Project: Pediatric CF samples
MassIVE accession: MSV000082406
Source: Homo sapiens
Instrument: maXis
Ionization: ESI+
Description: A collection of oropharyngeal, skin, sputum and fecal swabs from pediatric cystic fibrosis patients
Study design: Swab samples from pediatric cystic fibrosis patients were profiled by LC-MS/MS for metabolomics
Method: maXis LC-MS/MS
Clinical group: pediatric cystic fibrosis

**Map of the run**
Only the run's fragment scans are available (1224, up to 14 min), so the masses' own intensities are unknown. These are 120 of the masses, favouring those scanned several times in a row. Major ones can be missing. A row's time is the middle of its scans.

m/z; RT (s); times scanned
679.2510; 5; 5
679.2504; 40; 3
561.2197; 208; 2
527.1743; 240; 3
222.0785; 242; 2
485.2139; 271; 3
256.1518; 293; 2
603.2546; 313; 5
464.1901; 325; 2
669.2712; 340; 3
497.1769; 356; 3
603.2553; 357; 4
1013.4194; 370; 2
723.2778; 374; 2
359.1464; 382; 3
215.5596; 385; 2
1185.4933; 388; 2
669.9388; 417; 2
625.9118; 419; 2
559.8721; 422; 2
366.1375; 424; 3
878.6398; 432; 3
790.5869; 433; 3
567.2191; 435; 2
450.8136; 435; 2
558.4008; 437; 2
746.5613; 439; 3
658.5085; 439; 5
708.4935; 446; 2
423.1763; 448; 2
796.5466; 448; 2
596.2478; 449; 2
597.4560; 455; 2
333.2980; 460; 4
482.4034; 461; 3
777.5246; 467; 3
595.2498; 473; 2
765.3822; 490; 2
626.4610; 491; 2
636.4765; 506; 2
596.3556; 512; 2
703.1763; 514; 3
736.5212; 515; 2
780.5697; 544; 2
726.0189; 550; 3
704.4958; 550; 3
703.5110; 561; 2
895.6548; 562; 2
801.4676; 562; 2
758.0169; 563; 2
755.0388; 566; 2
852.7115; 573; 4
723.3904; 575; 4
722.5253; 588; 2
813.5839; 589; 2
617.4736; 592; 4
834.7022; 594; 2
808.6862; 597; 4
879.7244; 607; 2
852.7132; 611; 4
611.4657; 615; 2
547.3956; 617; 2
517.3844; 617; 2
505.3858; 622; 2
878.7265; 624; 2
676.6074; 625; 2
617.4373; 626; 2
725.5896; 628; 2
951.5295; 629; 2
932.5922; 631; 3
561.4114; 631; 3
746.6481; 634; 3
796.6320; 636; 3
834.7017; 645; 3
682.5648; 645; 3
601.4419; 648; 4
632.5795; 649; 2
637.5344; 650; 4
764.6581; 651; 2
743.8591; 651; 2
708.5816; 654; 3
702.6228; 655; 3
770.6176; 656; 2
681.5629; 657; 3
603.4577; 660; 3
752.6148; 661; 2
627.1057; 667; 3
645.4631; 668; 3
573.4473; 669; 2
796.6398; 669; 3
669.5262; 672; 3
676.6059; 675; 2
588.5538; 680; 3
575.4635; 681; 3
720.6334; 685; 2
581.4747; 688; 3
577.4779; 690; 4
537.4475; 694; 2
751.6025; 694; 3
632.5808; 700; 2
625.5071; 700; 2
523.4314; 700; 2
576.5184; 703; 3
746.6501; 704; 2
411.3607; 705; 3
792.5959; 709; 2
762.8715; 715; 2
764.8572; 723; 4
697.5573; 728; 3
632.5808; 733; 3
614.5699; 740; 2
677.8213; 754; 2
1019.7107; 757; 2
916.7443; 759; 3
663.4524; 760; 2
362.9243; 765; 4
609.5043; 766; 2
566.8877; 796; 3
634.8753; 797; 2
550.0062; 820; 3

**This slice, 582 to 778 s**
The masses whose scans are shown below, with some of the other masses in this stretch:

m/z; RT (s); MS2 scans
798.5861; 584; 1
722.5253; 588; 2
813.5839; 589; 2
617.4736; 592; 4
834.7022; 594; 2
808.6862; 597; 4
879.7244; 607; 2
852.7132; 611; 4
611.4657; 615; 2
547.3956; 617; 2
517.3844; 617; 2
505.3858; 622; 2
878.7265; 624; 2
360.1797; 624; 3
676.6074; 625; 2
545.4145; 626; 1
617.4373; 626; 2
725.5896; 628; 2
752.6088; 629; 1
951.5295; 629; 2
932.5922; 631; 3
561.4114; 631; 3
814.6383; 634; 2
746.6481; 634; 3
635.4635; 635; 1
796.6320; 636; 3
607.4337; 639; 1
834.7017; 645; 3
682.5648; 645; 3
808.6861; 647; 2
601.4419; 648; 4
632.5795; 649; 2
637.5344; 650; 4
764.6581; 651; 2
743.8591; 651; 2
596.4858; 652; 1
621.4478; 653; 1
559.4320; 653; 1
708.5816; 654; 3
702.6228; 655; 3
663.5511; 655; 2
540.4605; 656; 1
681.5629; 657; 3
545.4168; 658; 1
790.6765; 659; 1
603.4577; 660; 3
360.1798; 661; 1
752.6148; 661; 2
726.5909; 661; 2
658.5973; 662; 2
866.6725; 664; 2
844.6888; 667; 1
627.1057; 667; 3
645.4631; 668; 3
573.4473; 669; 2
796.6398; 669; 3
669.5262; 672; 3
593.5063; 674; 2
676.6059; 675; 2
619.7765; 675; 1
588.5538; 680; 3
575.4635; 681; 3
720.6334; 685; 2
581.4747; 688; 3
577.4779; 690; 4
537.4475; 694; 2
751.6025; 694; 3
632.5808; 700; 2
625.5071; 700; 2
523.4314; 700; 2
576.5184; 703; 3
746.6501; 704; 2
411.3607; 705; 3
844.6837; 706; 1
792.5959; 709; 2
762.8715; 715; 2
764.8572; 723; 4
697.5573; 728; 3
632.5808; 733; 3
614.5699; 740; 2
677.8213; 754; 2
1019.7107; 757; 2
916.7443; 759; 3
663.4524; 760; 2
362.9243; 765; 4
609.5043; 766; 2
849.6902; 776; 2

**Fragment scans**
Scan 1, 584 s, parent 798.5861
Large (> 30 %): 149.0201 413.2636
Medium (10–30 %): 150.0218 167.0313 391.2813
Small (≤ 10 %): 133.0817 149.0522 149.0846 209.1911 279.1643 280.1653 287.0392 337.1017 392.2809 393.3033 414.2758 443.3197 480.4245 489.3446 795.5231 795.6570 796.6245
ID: Composition C48H80NO8+; not identified further. This ion alone may not settle the call. Some main peaks are unassigned, so the spectrum may be mixed.

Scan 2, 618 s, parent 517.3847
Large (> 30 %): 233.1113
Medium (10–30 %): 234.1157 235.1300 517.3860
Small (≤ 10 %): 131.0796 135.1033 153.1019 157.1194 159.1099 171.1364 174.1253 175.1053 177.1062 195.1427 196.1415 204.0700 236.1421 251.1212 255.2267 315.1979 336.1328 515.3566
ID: Ion formula probably C30H54NaO5+. This ion alone may not settle the call. Some main peaks are unassigned, so the spectrum may be mixed.

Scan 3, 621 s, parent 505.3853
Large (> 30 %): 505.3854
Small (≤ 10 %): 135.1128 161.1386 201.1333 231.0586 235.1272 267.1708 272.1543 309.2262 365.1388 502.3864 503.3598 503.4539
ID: Ion formula probably C31H53O5+. A better scan would help confirm this.

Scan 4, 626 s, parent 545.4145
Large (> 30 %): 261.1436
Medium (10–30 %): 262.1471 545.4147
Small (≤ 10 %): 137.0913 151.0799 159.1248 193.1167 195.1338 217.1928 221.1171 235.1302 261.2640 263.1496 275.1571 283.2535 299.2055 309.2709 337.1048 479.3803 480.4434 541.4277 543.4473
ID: Ion formula probably C32H58NaO5+. A better scan would help confirm this.

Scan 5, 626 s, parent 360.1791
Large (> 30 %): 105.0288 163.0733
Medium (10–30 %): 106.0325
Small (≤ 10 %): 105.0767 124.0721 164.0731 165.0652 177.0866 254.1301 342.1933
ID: Ion formula probably C20H26NO5+. This ion alone may not settle the call. Some main peaks are unassigned, so the spectrum may be mixed.

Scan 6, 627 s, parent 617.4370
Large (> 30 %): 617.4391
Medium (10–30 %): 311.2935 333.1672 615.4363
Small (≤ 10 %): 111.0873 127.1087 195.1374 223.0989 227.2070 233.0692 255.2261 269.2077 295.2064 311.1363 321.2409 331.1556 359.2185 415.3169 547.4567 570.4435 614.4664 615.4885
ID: Ion formula probably C35H62NaO7+. This ion alone may not settle the call.

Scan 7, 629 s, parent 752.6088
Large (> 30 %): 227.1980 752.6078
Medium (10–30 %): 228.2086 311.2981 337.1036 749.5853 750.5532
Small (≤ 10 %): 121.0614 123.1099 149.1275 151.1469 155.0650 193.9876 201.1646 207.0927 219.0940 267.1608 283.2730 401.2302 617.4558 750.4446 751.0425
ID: Fragments with one fitting formula: 151.1469 C11H19+, 149.1275 C6H17N2O2+. No confident formula. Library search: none.

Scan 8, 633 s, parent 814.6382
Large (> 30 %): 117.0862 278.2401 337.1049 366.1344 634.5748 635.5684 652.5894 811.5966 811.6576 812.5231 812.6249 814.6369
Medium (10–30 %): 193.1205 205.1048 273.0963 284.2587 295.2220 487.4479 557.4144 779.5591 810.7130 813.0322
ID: Ion formula probably C46H88NO10+.

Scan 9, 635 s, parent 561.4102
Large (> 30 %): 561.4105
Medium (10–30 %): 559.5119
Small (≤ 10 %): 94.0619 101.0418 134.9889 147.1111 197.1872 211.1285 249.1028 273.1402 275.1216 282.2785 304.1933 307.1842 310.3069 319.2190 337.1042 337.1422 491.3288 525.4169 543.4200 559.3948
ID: Ion formula probably C34H57O6+. A better scan would help confirm this.

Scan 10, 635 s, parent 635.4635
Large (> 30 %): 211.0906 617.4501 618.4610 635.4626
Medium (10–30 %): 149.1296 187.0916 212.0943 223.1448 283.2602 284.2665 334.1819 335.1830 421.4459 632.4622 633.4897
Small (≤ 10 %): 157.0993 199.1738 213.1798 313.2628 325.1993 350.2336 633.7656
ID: Ion formula probably C39H64NaO5+.

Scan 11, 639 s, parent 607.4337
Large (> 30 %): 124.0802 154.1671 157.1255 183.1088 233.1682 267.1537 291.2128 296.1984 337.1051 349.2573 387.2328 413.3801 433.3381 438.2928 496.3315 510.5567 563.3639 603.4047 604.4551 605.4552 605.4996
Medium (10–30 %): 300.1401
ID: Ion formula probably C37H60NaO5+. This ion alone may not settle the call.

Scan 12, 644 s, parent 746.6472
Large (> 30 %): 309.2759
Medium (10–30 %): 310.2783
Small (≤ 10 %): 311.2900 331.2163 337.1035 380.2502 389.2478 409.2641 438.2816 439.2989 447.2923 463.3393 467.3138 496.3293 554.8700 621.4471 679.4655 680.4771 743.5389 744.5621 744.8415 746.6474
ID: Ion formula probably C43H88NO8+. This ion alone may not settle the call.

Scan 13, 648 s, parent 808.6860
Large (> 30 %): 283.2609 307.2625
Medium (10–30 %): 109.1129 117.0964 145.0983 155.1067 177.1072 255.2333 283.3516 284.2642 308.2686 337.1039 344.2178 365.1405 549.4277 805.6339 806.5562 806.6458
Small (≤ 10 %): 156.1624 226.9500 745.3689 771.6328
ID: Ion formula probably C45H94NO10+. A better scan would help confirm this.

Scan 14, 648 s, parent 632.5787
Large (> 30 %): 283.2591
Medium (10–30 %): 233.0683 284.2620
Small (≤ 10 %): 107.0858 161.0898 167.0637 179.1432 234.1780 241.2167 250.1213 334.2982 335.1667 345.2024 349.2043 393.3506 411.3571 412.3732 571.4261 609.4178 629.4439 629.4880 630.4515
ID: Composition C37H78NO6+; not identified further. A better scan would help confirm this. Some main peaks are unassigned, so the spectrum may be mixed.

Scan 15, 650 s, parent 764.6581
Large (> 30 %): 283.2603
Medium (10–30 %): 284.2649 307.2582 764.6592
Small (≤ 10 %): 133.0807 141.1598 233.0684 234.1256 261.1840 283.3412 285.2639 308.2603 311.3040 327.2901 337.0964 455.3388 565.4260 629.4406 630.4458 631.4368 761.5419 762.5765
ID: Ion formula probably C43H90NO9+. A better scan would help confirm this.

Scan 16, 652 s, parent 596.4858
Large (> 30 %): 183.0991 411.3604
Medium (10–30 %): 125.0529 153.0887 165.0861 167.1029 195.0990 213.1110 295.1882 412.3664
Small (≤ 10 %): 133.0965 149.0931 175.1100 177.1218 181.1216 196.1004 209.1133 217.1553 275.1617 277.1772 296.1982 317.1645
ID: Composition C35H66NO6+; not identified further. A better scan would help confirm this. Some main peaks are unassigned, so the spectrum may be mixed.

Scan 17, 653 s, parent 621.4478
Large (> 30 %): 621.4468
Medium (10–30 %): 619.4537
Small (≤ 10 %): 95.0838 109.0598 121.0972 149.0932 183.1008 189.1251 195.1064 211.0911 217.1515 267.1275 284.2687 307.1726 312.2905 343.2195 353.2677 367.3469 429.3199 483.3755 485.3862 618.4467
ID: Ion formula probably C38H62NaO5+. This ion alone may not settle the call.

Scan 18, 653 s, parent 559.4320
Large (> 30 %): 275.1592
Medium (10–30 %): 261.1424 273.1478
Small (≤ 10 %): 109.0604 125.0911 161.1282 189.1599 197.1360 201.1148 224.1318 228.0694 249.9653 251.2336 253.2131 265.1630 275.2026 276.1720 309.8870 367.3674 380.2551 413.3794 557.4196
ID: Ion formula probably C33H60NaO5+. A better scan would help confirm this.

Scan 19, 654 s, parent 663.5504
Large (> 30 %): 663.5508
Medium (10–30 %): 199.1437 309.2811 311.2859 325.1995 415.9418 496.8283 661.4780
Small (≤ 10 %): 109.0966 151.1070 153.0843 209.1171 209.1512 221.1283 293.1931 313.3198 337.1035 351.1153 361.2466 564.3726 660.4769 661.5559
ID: Ion formula probably C41H75O6+. A better scan would help confirm this.

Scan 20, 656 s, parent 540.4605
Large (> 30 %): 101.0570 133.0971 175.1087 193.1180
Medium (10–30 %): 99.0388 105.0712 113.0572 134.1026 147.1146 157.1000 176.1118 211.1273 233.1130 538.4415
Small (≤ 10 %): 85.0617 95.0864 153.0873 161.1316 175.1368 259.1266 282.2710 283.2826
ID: Ion formula probably C32H62NO5+. This ion alone may not settle the call. Some main peaks are unassigned, so the spectrum may be mixed.

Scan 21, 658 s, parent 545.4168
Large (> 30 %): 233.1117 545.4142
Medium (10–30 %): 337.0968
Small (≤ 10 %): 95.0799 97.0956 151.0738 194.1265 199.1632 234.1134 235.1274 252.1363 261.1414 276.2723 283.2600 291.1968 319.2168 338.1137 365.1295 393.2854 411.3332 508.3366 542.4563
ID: Ion formula probably C32H58NaO5+. A better scan would help confirm this. Some main peaks are unassigned, so the spectrum may be mixed.

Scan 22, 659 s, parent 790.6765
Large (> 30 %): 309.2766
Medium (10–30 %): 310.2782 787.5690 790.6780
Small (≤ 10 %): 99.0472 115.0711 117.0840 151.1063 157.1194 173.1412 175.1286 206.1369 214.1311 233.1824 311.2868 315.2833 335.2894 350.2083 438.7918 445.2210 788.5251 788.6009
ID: C45H92NO9+; most likely C45H88O9 as [M+NH4]+. No structure assigned. A better scan would help confirm this. Confidence 0.74.
Candidates for C45H88O9 [M+NH4]+, with the chance of each:
  CCCCCCCCC=CCCCCCCCC(=O)OCCOCCOCCOCCOCCOCCOCCOCCCCCCCCCCCCC (in silico) (0.15)
  not listed (0.85)
Peak formulas, by exact mass:
  790.6780 C45H92NO9+ (precursor)
  309.2766 C20H37O2+

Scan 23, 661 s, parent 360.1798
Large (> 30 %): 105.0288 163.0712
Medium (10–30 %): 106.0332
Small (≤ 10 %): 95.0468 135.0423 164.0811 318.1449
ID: Ion formula probably C20H26NO5+. This ion alone may not settle the call. Some main peaks are unassigned, so the spectrum may be mixed.

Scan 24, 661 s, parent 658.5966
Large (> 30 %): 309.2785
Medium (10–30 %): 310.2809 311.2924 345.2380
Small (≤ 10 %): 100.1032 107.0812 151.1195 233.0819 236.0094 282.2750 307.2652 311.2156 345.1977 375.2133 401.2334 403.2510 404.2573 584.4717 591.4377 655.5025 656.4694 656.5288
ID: Formula candidates: C39H80NO6+, score 0.18. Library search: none.

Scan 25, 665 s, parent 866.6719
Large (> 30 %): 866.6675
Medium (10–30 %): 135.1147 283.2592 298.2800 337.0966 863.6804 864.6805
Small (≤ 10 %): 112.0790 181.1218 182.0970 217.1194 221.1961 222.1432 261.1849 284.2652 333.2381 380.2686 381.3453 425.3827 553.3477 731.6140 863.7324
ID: Ion formula probably C48H93NNaO10+. This ion alone may not settle the call.

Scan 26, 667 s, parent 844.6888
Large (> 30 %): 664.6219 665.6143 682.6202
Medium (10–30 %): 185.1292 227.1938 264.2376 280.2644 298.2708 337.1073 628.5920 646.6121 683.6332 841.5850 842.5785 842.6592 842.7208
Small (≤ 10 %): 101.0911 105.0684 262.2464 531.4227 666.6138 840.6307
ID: Composition C48H94NO10+; not identified further. A better scan would help confirm this.

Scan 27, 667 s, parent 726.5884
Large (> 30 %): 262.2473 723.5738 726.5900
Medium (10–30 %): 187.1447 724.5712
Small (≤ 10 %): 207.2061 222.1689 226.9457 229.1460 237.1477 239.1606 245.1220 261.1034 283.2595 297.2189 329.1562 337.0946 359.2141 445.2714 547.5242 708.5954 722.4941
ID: Composition C42H80NO8+; not identified further. A better scan would help confirm this.

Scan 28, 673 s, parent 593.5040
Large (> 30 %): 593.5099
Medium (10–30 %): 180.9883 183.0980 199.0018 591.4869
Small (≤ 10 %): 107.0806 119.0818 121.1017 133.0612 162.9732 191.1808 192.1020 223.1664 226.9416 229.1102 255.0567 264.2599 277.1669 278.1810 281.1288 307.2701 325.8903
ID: Fragments with one fitting formula: 121.1017 C9H13+, 107.0806 C3H11N2O2+. No confident formula. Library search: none.

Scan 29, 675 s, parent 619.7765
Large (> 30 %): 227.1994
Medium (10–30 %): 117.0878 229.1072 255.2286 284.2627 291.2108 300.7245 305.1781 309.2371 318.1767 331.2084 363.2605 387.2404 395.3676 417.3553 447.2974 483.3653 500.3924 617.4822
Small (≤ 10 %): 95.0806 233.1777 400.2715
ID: No confident formula. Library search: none.

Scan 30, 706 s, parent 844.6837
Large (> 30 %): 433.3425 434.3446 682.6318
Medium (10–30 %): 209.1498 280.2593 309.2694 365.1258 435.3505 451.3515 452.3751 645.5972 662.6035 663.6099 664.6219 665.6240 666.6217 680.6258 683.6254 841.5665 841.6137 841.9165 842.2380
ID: Ion formula probably C48H94NO10+.

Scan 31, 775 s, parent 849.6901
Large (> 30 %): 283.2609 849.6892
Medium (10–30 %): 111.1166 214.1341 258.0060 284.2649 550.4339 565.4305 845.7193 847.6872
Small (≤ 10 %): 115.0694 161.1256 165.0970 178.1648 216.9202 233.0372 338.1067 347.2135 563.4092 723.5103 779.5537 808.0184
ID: Fragments with one fitting formula: 111.1166 C8H15+. No confident formula. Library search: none.

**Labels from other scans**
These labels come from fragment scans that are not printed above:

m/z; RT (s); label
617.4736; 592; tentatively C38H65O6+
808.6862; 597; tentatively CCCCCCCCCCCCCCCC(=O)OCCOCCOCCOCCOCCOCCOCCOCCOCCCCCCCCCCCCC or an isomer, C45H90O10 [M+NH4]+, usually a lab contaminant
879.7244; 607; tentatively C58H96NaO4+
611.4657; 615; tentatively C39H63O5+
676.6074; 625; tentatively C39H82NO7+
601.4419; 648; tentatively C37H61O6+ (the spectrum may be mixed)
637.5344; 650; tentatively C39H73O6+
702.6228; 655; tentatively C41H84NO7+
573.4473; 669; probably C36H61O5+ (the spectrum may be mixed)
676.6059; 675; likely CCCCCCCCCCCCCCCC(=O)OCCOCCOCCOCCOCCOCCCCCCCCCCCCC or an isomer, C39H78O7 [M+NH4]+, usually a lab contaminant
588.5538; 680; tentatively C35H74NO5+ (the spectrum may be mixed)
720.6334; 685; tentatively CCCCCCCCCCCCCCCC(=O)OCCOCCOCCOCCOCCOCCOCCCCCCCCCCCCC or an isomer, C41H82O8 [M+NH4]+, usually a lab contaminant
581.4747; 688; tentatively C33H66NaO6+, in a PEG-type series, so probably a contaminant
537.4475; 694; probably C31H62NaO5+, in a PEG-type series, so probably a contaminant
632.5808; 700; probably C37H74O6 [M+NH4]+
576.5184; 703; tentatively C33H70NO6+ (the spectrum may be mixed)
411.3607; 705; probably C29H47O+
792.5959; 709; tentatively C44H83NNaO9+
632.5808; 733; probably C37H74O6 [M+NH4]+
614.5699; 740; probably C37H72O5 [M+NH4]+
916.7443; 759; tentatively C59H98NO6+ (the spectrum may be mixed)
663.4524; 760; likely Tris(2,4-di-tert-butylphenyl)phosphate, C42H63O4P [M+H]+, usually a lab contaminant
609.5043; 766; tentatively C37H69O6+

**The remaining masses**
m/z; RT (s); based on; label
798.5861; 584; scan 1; probably C48H80NO8+ (the spectrum may be mixed)
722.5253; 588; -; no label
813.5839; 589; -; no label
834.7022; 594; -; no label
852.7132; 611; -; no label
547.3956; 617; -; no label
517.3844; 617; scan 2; tentatively C30H54NaO5+ (the spectrum may be mixed)
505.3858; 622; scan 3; tentatively C31H53O5+
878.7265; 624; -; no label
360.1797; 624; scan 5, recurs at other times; tentatively C20H26NO5+ (the spectrum may be mixed) (perhaps background, or a peak's tail)
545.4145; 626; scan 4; tentatively C32H58NaO5+
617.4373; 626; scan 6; tentatively C35H62NaO7+
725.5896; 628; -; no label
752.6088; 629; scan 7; no label
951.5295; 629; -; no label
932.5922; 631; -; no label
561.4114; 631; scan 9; tentatively C34H57O6+
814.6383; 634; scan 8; tentatively C46H88NO10+
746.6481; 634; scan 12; tentatively C43H88NO8+
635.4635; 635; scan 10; tentatively C39H64NaO5+
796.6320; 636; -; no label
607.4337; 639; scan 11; tentatively C37H60NaO5+
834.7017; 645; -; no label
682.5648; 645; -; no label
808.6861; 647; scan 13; tentatively C45H94NO10+
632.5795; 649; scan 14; probably C37H78NO6+ (the spectrum may be mixed)
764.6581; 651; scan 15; tentatively C43H90NO9+
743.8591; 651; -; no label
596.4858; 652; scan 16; probably C35H66NO6+ (the spectrum may be mixed)
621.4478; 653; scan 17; tentatively C38H62NaO5+
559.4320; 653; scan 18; tentatively C33H60NaO5+
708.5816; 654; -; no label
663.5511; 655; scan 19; tentatively C41H75O6+
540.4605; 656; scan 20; tentatively C32H62NO5+ (the spectrum may be mixed)
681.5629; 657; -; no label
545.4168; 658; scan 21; tentatively C32H58NaO5+ (the spectrum may be mixed)
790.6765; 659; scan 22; probably C45H88O9 [M+NH4]+
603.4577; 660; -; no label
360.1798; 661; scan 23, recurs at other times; tentatively C20H26NO5+ (the spectrum may be mixed) (perhaps background, or a peak's tail)
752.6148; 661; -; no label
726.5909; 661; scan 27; probably C42H80NO8+
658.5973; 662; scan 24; no label
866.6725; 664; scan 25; tentatively C48H93NNaO10+
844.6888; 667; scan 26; probably C48H94NO10+
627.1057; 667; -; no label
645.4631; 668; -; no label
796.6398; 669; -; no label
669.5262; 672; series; likely a PEG-type polymer or detergent, in a series 44.026 Da apart in neutral mass
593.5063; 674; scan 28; no label
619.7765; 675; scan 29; no label
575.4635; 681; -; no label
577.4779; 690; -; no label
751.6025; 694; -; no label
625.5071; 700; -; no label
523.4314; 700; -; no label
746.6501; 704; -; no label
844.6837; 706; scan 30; tentatively C48H94NO10+
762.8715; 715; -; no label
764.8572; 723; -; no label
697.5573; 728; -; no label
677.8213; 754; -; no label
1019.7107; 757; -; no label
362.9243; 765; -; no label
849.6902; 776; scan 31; no label